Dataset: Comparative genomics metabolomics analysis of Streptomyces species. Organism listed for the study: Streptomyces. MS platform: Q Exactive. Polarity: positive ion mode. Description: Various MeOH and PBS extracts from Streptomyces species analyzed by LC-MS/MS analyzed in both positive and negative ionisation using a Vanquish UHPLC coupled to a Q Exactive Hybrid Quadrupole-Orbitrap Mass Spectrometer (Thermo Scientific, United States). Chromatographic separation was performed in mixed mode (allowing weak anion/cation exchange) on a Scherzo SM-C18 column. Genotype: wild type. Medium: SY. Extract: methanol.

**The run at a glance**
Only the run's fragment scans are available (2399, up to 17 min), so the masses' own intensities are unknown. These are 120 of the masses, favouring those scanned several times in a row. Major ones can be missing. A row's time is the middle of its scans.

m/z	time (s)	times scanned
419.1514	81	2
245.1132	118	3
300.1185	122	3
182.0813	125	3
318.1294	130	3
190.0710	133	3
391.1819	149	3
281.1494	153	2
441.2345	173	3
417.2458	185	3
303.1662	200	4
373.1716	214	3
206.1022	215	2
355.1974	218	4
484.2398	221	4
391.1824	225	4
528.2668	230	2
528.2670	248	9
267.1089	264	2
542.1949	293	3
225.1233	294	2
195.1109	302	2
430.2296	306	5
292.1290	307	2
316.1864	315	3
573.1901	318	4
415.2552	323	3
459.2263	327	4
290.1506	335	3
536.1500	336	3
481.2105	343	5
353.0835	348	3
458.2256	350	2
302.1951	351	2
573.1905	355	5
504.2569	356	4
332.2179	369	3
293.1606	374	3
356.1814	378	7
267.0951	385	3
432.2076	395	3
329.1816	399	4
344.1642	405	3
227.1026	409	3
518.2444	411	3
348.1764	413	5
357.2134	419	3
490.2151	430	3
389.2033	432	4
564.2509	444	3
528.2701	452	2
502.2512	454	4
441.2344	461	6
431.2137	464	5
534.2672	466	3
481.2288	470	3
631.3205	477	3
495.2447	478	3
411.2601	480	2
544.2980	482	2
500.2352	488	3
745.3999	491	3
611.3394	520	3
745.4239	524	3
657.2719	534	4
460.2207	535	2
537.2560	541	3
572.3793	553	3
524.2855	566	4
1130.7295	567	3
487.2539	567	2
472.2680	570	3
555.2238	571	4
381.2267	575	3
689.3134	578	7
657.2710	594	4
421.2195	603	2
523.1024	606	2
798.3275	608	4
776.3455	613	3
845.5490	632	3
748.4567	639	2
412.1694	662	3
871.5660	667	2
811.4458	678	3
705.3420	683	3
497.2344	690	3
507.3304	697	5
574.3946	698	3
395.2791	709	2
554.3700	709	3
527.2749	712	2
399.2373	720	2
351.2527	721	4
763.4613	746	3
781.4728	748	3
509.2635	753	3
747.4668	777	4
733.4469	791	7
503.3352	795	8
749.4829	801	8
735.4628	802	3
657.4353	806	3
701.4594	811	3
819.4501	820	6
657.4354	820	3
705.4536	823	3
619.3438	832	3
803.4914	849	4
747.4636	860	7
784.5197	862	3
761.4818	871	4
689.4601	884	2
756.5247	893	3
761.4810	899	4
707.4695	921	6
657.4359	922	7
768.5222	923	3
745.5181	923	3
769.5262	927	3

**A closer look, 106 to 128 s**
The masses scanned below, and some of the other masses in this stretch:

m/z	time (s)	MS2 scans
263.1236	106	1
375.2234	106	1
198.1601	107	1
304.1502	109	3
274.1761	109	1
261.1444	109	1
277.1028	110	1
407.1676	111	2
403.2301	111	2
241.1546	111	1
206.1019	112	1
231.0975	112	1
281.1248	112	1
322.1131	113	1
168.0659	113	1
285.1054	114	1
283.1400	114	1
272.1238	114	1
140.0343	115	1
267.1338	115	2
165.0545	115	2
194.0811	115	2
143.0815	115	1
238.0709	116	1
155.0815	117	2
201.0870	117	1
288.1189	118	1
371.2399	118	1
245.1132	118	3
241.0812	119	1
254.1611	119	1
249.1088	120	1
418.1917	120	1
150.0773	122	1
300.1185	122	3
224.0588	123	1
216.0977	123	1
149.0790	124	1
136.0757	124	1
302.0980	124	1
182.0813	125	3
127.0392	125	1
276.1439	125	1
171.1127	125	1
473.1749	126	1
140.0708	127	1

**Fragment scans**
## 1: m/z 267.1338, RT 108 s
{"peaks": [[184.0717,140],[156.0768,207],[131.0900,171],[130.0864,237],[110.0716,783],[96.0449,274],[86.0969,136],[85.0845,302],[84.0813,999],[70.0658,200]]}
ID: Ion formula probably C13H19N2O4+. Confidence 0.60.
Fragment ions:
  70.0658: C4H8N+
  84.0813: C5H10N+
  86.0969: C5H12N+
  96.0449: C5H6NO+
  130.0864: C6H12NO2+

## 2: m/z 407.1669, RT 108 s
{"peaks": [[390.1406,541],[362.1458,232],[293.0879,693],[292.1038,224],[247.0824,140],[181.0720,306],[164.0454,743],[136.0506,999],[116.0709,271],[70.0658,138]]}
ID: Likely formula C17H22N6O6 ([M+H]+, ion C17H23N6O6+). Confidence 0.79.
Fragment ions:
  70.0658: C4H8N+
  116.0709: C5H10NO2+
  136.0506: C6H6N3O+
  164.0454: C7H6N3O2+
  181.0720: C7H9N4O2+
  247.0824: C11H11N4O3+
  292.1038: C12H14N5O4+
  293.0879: C12H13N4O5+
  362.1458: C16H20N5O5+
  390.1406: C17H20N5O6+

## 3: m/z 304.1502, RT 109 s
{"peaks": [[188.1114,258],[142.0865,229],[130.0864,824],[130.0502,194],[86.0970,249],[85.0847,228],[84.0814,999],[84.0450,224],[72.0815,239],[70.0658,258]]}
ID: Likely formula C12H21N3O6 ([M+H]+, ion C12H22N3O6+). Confidence 0.71. Likely class: Carboxylic acids and derivatives.
Fragment ions:
  70.0658: C4H8N+
  72.0815: C4H10N+
  84.0450: C4H6NO+
  84.0814: C5H10N+
  86.0970: C5H12N+
  130.0502: C5H8NO3+
  130.0864: C6H12NO2+
  142.0865: C7H12NO2+

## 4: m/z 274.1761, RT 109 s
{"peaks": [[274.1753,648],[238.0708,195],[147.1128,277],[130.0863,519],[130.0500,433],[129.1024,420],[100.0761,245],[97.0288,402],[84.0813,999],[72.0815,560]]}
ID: Likely formula C12H23N3O4 ([M+H]+, ion C12H24N3O4+). Confidence 0.94. Likely class: Carboxylic acids and derivatives.
Fragment ions:
  72.0815: C4H10N+
  84.0813: C5H10N+
  97.0288: C5H5O2+
  100.0761: C5H10NO+
  129.1024: C6H13N2O+
  130.0500: C5H8NO3+
  130.0863: C6H12NO2+
  147.1128: C6H15N2O2+
  274.1753: C12H24N3O4+ precursor

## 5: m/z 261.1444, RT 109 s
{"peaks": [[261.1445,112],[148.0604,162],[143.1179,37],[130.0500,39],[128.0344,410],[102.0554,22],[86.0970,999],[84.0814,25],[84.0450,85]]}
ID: Likely Leu-Glu, CC(C)CC(N)C(=O)NC(CCC(=O)O)C(=O)O or a close isomer (C11H20N2O5, [M+H]+). Confidence 0.71. Likely class: Carboxylic acids and derivatives.
Fragment ions:
  84.0450: C4H6NO+
  86.0970: C5H12N+
  128.0344: C5H6NO3+
  148.0604: C5H10NO4+
  261.1445: C11H21N2O5+ precursor

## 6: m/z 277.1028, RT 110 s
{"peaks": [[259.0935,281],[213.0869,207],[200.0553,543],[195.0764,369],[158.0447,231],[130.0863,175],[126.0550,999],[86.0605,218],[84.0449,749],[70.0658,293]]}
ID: Tentatively 4,5-diacetamido-3,6-dihydroxyoxane-2-carboxylic acid, CC(=O)NC1C(O)OC(C(=O)O)C(O)C1NC(C)=O or a related isomer (C10H16N2O7, [M+H]+). Confidence 0.51.
Candidates for C10H16N2O7 [M+H]+, with the chance of each:
  4,5-diacetamido-3,6-dihydroxyoxane-2-carboxylic acid, CC(=O)NC1C(O)OC(C(=O)O)C(O)C1NC(C)=O, p=39%
  4,5-diacetamido-2,3-dihydroxy-6-oxohexanoic acid, CC(=O)NC(C=O)C(NC(C)=O)C(O)C(O)C(=O)O, p=9%
  not listed, p=52%
Fragment ions:
  70.0658: C4H8N+
  84.0449: C4H6NO+
  86.0605: C4H8NO+
  126.0550: C6H8NO2+
  130.0863: C6H12NO2+
  158.0447: C6H8NO4+
  195.0764: C9H11N2O3+
  200.0553: C8H10NO5+
  213.0869: C9H13N2O4+
  259.0935: C10H15N2O6+

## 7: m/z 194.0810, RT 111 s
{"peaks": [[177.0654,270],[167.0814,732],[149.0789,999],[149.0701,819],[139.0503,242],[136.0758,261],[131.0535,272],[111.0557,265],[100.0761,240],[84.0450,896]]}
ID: Likely formula C10H11NO3 ([M+H]+, ion C10H12NO3+). Much of the strong signal is not assigned to this ion.

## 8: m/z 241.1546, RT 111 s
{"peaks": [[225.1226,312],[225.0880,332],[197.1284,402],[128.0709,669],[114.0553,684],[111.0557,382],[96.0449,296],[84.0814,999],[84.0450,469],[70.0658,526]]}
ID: Likely formula C12H20N2O3 ([M+H]+, ion C12H21N2O3+). Confidence 0.76.
Fragment ions:
  70.0658: C4H8N+
  84.0450: C4H6NO+
  84.0814: C5H10N+
  96.0449: C5H6NO+
  111.0557: C5H7N2O+
  114.0553: C5H8NO2+
  128.0709: C6H10NO2+
  197.1284: C10H17N2O2+

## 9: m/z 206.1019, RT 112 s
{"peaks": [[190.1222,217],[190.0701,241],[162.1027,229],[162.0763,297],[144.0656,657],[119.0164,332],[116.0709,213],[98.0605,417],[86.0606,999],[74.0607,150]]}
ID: Ion formula probably C8H16NO5+. Confidence 0.58.
Fragment ions:
  74.0607: C3H8NO+
  86.0606: C4H8NO+
  98.0605: C5H8NO+
  116.0709: C5H10NO2+
  144.0656: C6H10NO3+
  162.0763: C6H12NO4+

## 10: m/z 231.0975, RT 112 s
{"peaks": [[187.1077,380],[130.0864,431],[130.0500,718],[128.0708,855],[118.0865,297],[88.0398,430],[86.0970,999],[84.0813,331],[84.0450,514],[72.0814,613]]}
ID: Likely formula C9H14N2O5 ([M+H]+, ion C9H15N2O5+). Confidence 0.84.
Fragment ions:
  72.0814: C4H10N+
  84.0450: C4H6NO+
  84.0813: C5H10N+
  86.0970: C5H12N+
  88.0398: C3H6NO2+
  118.0865: C5H12NO2+
  128.0708: C6H10NO2+
  130.0500: C5H8NO3+
  130.0864: C6H12NO2+
  187.1077: C8H15N2O3+

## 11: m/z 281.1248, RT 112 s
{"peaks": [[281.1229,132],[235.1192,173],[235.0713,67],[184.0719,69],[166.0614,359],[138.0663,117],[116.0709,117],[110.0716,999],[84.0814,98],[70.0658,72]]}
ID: Likely formula C12H16N4O4 ([M+H]+, ion C12H17N4O4+). Confidence 0.94. Likely class: Carboxylic acids and derivatives.
Candidates for C12H16N4O4 [M+H]+, with the chance of each:
  O=CNC(Cc1cnc[nH]1)C(=O)N1CCCC1C(=O)O (in silico), p=16%
  not listed, p=84%
Fragment ions:
  70.0658: C4H8N+
  84.0814: C5H10N+
  110.0716: C5H8N3+
  116.0709: C5H10NO2+
  138.0663: C6H8N3O+
  166.0614: C7H8N3O2+
  184.0719: C7H10N3O3+
  235.0713: C11H11N2O4+
  235.1192: C11H15N4O2+
  281.1229: C12H17N4O4+ precursor

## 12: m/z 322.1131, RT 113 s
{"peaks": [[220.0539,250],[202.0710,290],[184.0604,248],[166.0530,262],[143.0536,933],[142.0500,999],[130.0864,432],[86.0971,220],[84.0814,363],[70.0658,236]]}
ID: Likely formula C12H19NO9 ([M+H]+, ion C12H20NO9+). Confidence 0.79.
Fragment ions:
  70.0658: C4H8N+
  84.0814: C5H10N+
  86.0971: C5H12N+
  130.0864: C6H12NO2+
  142.0500: C6H8NO3+
  184.0604: C8H10NO4+
  202.0710: C8H12NO5+

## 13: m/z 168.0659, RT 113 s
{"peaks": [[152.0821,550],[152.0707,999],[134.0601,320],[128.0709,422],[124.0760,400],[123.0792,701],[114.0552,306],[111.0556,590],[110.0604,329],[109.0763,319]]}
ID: Ion formula probably C8H10NO3+.

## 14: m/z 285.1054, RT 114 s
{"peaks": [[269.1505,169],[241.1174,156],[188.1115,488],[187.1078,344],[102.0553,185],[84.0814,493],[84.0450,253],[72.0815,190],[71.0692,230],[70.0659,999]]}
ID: Ion formula probably C10H18N2NaO6+. This ion alone may not settle the call. Confidence 0.84.
Fragment ions:
  70.0659: C4H8N+
  72.0815: C4H10N+
  84.0450: C4H6NO+
  84.0814: C5H10N+
  102.0553: C4H8NO2+
  187.1078: C8H15N2O3+

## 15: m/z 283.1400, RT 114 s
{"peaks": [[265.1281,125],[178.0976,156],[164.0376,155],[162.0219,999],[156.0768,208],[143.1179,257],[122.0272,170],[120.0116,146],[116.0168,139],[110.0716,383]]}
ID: Formula candidates: C12H19N4O4+ 0.67. The first would be C12H18N4O4 as [M+H]+. Assuming C12H19N4O4+: assigned ions: 178.0976 C9H12N3O+, 156.0768 C6H10N3O2+, 143.1179 C7H15N2O+, 110.0716 C5H8N3+. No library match.

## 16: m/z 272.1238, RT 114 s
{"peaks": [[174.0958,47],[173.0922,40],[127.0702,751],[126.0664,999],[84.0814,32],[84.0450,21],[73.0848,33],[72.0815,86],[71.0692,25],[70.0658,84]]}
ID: The ion is C11H18N3O5+. This ion alone may not settle the call. Confidence 0.96.
Fragment ions:
  70.0658: C4H8N+
  72.0815: C4H10N+
  126.0664: C5H8N3O+
  173.0922: C7H13N2O3+

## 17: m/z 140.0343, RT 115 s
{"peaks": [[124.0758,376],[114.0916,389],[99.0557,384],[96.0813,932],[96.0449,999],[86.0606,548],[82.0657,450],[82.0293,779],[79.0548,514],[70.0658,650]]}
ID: Ion formula probably C6H6NO3+. This scan alone may not settle the call. Much of the strong signal is not assigned to this ion.

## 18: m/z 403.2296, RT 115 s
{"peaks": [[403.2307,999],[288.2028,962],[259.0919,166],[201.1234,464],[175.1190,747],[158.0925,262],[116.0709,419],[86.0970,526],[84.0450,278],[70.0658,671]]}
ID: Tentatively aspartylleucylarginine, CC(C)CC(NC(=O)C(N)CC(=O)O)C(=O)NC(CCCN=C(N)N)C(=O)O or a related isomer (C16H30N6O6, [M+H]+). Confidence 0.52. Likely class: Polypeptides.
Candidates for C16H30N6O6 [M+H]+, with the chance of each:
  aspartylleucylarginine, CC(C)CC(NC(=O)C(N)CC(=O)O)C(=O)NC(CCCN=C(N)N)C(=O)O, p=29%
  Asp-Ile-Arg, CCC(C)C(NC(=O)C(N)CC(=O)O)C(=O)NC(CCCN=C(N)N)C(=O)O, p=10%
  not listed, p=61%
Fragment ions:
  70.0658: C4H8N+
  84.0450: C4H6NO+
  86.0970: C5H12N+
  116.0709: C5H10NO2+
  158.0925: C6H12N3O2+
  175.1190: C6H15N4O2+
  201.1234: C9H17N2O3+
  288.2028: C12H26N5O3+
  403.2307: C16H31N6O6+ precursor

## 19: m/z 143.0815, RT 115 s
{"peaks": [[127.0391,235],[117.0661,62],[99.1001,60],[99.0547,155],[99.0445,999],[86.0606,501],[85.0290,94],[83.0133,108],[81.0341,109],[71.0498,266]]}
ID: The ion is C6H11N2O2+. Confidence 1.00.
Fragment ions:
  71.0498: C4H7O+
  81.0341: C5H5O+
  83.0133: C4H3O2+
  85.0290: C4H5O2+
  86.0606: C4H8NO+
  99.0445: C5H7O2+
  99.0547: C4H7N2O+
  117.0661: C4H9N2O2+

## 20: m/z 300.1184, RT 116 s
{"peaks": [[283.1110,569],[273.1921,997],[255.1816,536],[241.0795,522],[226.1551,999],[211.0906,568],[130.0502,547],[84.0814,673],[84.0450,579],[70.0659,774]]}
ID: Ion formula probably C12H18N3O6+. This scan alone may not settle the call. Confidence 0.74.
Fragment ions:
  70.0659: C4H8N+
  84.0450: C4H6NO+
  84.0814: C5H10N+
  130.0502: C5H8NO3+

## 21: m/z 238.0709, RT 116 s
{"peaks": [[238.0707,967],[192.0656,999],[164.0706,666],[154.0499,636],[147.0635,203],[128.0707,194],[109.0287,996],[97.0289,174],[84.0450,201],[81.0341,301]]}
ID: Likely formula C11H11NO5 ([M+H]+, ion C11H12NO5+). Confidence 0.78. Likely class: Carboxylic acids and derivatives.
Candidates for C11H11NO5 [M+H]+, with the chance of each:
  O=C(CN1C(=O)CCC1C(=O)O)c1ccco1, p=21%
  not listed, p=79%
Fragment ions:
  81.0341: C5H5O+
  84.0450: C4H6NO+
  97.0289: C5H5O2+
  109.0287: C6H5O2+
  154.0499: C7H8NO3+
  164.0706: C9H10NO2+
  192.0656: C10H10NO3+
  238.0707: C11H12NO5+ precursor

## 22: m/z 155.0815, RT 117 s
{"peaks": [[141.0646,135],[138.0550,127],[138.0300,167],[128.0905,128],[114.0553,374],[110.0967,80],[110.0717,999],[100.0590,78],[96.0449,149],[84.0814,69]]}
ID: The ion is C7H11N2O2+.

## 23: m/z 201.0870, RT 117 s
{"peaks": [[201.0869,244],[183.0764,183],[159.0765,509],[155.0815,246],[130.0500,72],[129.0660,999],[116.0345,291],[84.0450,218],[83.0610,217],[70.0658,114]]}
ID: The ion is C8H13N2O4+. Possibly formed in the source. Confidence 0.99.
Fragment ions:
  70.0658: C4H8N+
  83.0610: C4H7N2+
  84.0450: C4H6NO+
  116.0345: C4H6NO3+
  129.0660: C5H9N2O2+
  130.0500: C5H8NO3+
  155.0815: C7H11N2O2+
  159.0765: C6H11N2O3+
  183.0764: C8H11N2O3+
  201.0869: C8H13N2O4+ precursor

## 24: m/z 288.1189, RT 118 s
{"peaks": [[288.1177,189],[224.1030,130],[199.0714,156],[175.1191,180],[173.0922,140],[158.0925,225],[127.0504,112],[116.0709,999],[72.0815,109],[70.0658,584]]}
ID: Likely formula C11H17N3O6 ([M+H]+, ion C11H18N3O6+). Confidence 0.94.
Candidates for C11H17N3O6 [M+H]+, with the chance of each:
  Asp-Gly-Pro, NC(CC(=O)O)C(=O)NCC(=O)N1CCCC1C(=O)O, p=27%
  NC(CC(=O)NCC(=O)N1CCCC1C(=O)O)C(=O)O (in silico), p=9%
  not listed, p=64%
Fragment ions:
  70.0658: C4H8N+
  72.0815: C4H10N+
  116.0709: C5H10NO2+
  127.0504: C5H7N2O2+
  158.0925: C6H12N3O2+
  173.0922: C7H13N2O3+
  199.0714: C8H11N2O4+
  224.1030: C10H14N3O3+
  288.1177: C11H18N3O6+ precursor

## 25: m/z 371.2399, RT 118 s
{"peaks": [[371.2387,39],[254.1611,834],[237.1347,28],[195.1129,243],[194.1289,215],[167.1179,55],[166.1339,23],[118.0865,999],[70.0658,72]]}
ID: Likely formula C16H30N6O4 ([M+H]+, ion C16H31N6O4+). This scan alone may not settle the call. Confidence 0.89.
Fragment ions:
  70.0658: C4H8N+
  118.0865: C5H12NO2+
  167.1179: C9H15N2O+
  194.1289: C10H16N3O+
  195.1129: C10H15N2O2+
  254.1611: C11H20N5O2+
  371.2387: C16H31N6O4+ precursor

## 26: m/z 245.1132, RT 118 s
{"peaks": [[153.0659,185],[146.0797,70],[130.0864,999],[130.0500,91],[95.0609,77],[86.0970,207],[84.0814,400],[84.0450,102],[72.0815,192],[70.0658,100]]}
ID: Ion formula probably C10H17N2O5+. Confidence 0.68. Likely class: Carboxylic acids and derivatives.
Fragment ions:
  70.0658: C4H8N+
  72.0815: C4H10N+
  84.0450: C4H6NO+
  84.0814: C5H10N+
  86.0970: C5H12N+
  95.0609: C5H7N2+
  130.0500: C5H8NO3+
  130.0864: C6H12NO2+
  153.0659: C7H9N2O2+

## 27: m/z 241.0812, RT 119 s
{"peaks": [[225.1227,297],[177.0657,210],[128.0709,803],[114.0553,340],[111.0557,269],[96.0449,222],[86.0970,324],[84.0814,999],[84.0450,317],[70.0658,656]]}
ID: Precursor loses CH2O2 + H2O to 177.0657. Low-mass fragments fit 128.0709 C6H10NO2+, 114.0553 C5H8NO2+, 111.0557 C5H7N2O+, 96.0449 C5H6NO+, 86.0970 C5H12N+, 84.0814 C5H10N+, 84.0450 C4H6NO+. No confident formula. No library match.

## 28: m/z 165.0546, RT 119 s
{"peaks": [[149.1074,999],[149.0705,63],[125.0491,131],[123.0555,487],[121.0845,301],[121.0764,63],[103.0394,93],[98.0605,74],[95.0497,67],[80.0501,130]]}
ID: The ion is C9H9O3+. This scan alone may not settle the call. Much of the strong signal is not assigned to this ion.

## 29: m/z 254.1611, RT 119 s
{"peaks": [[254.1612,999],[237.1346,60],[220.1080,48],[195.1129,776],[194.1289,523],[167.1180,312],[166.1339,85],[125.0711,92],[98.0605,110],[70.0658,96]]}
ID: The ion is C11H20N5O2+. Confidence 1.00. Likely class: Carboxylic acids and derivatives.
Fragment ions:
  70.0658: C4H8N+
  98.0605: C5H8NO+
  125.0711: C6H9N2O+
  166.1339: C9H16N3+
  167.1180: C9H15N2O+
  194.1289: C10H16N3O+
  195.1129: C10H15N2O2+
  237.1346: C11H17N4O2+
  254.1612: C11H20N5O2+ precursor

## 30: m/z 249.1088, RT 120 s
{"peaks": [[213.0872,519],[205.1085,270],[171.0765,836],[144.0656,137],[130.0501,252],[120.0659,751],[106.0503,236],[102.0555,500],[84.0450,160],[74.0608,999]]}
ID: Likely formula C9H16N2O6 ([M+H]+, ion C9H17N2O6+). Confidence 0.99. Likely class: Carboxylic acids and derivatives.
Fragment ions:
  74.0608: C3H8NO+
  84.0450: C4H6NO+
  102.0555: C4H8NO2+
  106.0503: C3H8NO3+
  120.0659: C4H10NO3+
  130.0501: C5H8NO3+
  144.0656: C6H10NO3+
  171.0765: C7H11N2O3+
  213.0872: C9H13N2O4+

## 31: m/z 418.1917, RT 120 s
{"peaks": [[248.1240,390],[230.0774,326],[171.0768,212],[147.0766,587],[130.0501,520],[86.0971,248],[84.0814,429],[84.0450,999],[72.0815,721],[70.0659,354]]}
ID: Low-mass fragments fit 171.0768 C7H11N2O3+, 147.0766 C5H11N2O3+, 130.0501 C5H8NO3+, 84.0814 C5H10N+, 84.0450 C4H6NO+. No confident formula. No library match.

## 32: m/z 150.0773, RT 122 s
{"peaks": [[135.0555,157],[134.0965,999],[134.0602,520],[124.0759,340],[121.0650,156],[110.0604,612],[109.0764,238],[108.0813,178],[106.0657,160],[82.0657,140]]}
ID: The ion is C6H8N5+. This scan alone may not settle the call. Much of the strong signal is not assigned to this ion.

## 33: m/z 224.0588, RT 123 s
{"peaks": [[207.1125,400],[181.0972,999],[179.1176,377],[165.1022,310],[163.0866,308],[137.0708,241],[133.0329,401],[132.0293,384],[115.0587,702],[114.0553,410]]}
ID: Ion formula probably C7H14NO5S+. This ion alone may not settle the call. Much of the strong signal is not assigned to this ion.

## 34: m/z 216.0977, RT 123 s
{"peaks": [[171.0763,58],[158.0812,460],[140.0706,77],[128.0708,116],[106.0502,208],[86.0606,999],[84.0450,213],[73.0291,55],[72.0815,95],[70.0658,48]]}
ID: The ion is C8H14N3O4+. Confidence 0.99.
Fragment ions:
  70.0658: C4H8N+
  72.0815: C4H10N+
  73.0291: C3H5O2+
  84.0450: C4H6NO+
  86.0606: C4H8NO+
  106.0502: C3H8NO3+
  128.0708: C6H10NO2+
  140.0706: C7H10NO2+
  158.0812: C7H12NO3+
  171.0763: C7H11N2O3+

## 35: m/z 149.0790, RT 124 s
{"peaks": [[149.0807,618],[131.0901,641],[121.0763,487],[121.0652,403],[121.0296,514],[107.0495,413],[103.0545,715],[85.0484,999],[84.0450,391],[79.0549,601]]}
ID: No confident formula. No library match.

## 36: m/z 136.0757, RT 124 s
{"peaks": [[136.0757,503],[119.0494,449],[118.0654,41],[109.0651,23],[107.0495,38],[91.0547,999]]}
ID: The ion is C8H10NO+. Possibly formed in the source. Confidence 1.00.
Fragment ions:
  91.0547: C7H7+
  118.0654: C8H8N+
  119.0494: C8H7O+
  136.0757: C8H10NO+ precursor

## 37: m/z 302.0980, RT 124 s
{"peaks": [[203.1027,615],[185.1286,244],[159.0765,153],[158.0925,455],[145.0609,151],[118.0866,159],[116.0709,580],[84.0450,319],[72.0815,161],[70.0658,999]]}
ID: Ion formula probably C11H16N3O7+. Confidence 0.63.
Fragment ions:
  70.0658: C4H8N+
  72.0815: C4H10N+
  84.0450: C4H6NO+
  116.0709: C5H10NO2+
  118.0866: C5H12NO2+
  145.0609: C5H9N2O3+
  158.0925: C6H12N3O2+
  159.0765: C6H11N2O3+
  203.1027: C8H15N2O4+

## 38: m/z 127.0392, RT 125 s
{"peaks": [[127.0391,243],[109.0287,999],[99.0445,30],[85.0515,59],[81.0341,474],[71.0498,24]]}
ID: The ion is C6H7O3+. Confidence 1.00.
Fragment ions:
  81.0341: C5H5O+
  109.0287: C6H5O2+
  127.0391: C6H7O3+ precursor

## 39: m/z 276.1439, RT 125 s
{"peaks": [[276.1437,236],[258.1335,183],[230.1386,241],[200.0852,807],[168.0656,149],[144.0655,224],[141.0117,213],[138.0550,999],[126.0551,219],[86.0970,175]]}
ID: The ion is C12H22NO6+. Confidence 1.00.
Candidates, with the chance of each:
  CC(=O)NC1C(OC2CCC2)OC(CO)C(O)C1O as [M+H]+, p=17%
  CC(C)CC(NC(C=O)C(O)C(O)C(O)CO)C(=O)O as [M+H-H2O]+, p=9%
  not listed, p=74%
Fragment ions:
  86.0970: C5H12N+
  126.0551: C6H8NO2+
  138.0550: C7H8NO2+
  144.0655: C6H10NO3+
  230.1386: C11H20NO4+
  258.1335: C12H20NO5+
  276.1437: C12H22NO6+ precursor

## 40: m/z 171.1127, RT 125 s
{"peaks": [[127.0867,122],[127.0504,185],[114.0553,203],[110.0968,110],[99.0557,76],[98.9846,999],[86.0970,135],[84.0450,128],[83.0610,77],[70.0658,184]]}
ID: Ion formula probably C8H15N2O2+. Confidence 0.86.
Fragment ions:
  70.0658: C4H8N+
  83.0610: C4H7N2+
  84.0450: C4H6NO+
  86.0970: C5H12N+
  99.0557: C4H7N2O+
  110.0968: C7H12N+
  114.0553: C5H8NO2+
  127.0504: C5H7N2O2+
  127.0867: C6H11N2O+

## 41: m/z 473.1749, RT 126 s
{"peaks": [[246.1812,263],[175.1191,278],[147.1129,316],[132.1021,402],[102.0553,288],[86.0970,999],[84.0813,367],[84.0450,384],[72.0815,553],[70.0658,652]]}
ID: Low-mass fragments fit 147.1129 C6H15N2O2+, 132.1021 C6H14NO2+, 102.0553 C4H8NO2+, 86.0970 C5H12N+, 84.0813 C5H10N+, 84.0450 C4H6NO+. No confident formula. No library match.

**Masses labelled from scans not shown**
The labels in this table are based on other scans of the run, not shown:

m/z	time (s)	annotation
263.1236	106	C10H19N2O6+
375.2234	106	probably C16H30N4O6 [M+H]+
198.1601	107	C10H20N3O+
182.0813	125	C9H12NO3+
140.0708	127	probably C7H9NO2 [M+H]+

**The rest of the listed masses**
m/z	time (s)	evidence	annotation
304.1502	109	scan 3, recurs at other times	probably C12H21N3O6 [M+H]+ (perhaps background, or a peak's tail)
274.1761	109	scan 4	probably C12H23N3O4 [M+H]+
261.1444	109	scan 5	likely Leu-Glu or an isomer, C11H20N2O5 [M+H]+
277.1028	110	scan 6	tentatively 4,5-diacetamido-3,6-dihydroxyoxane-2-carboxylic acid or an isomer, C10H16N2O7 [M+H]+
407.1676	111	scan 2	probably C17H22N6O6 [M+H]+
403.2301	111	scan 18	tentatively aspartylleucylarginine or an isomer, C16H30N6O6 [M+H]+
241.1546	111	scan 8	probably C12H20N2O3 [M+H]+
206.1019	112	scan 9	tentatively C8H16NO5+
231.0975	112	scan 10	probably C9H14N2O5 [M+H]+
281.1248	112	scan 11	probably C12H16N4O4 [M+H]+
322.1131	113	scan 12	probably C12H19NO9 [M+H]+
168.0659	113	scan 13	tentatively C8H10NO3+
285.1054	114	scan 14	tentatively C10H18N2NaO6+
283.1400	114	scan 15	no label
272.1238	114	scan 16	probably C11H18N3O5+
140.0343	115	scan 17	tentatively C6H6NO3+ (the spectrum may be mixed)
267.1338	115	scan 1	tentatively C13H19N2O4+
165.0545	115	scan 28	probably C9H9O3+ (the spectrum may be mixed)
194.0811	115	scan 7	probably C10H11NO3 [M+H]+ (the spectrum may be mixed)
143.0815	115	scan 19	C6H11N2O2+
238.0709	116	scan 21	probably C11H11NO5 [M+H]+
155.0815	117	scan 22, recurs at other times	probably C7H11N2O2+ (perhaps background, or a peak's tail)
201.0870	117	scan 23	C8H13N2O4+
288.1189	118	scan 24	probably C11H17N3O6 [M+H]+
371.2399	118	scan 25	probably C16H30N6O4 [M+H]+
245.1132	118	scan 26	tentatively C10H17N2O5+
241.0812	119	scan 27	no label
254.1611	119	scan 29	C11H20N5O2+
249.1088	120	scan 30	probably C9H16N2O6 [M+H]+
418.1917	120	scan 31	no label
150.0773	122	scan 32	probably C6H8N5+ (the spectrum may be mixed)
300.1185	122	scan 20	tentatively C12H18N3O6+
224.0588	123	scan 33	tentatively C7H14NO5S+ (the spectrum may be mixed)
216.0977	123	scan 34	C8H14N3O4+
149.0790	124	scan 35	no label
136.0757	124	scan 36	C8H10NO+
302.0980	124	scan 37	tentatively C11H16N3O7+
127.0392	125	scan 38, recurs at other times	C6H7O3+ (perhaps background, or a peak's tail)
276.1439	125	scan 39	C12H22NO6+
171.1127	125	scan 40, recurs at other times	tentatively C8H15N2O2+ (perhaps background, or a peak's tail)
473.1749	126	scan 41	no label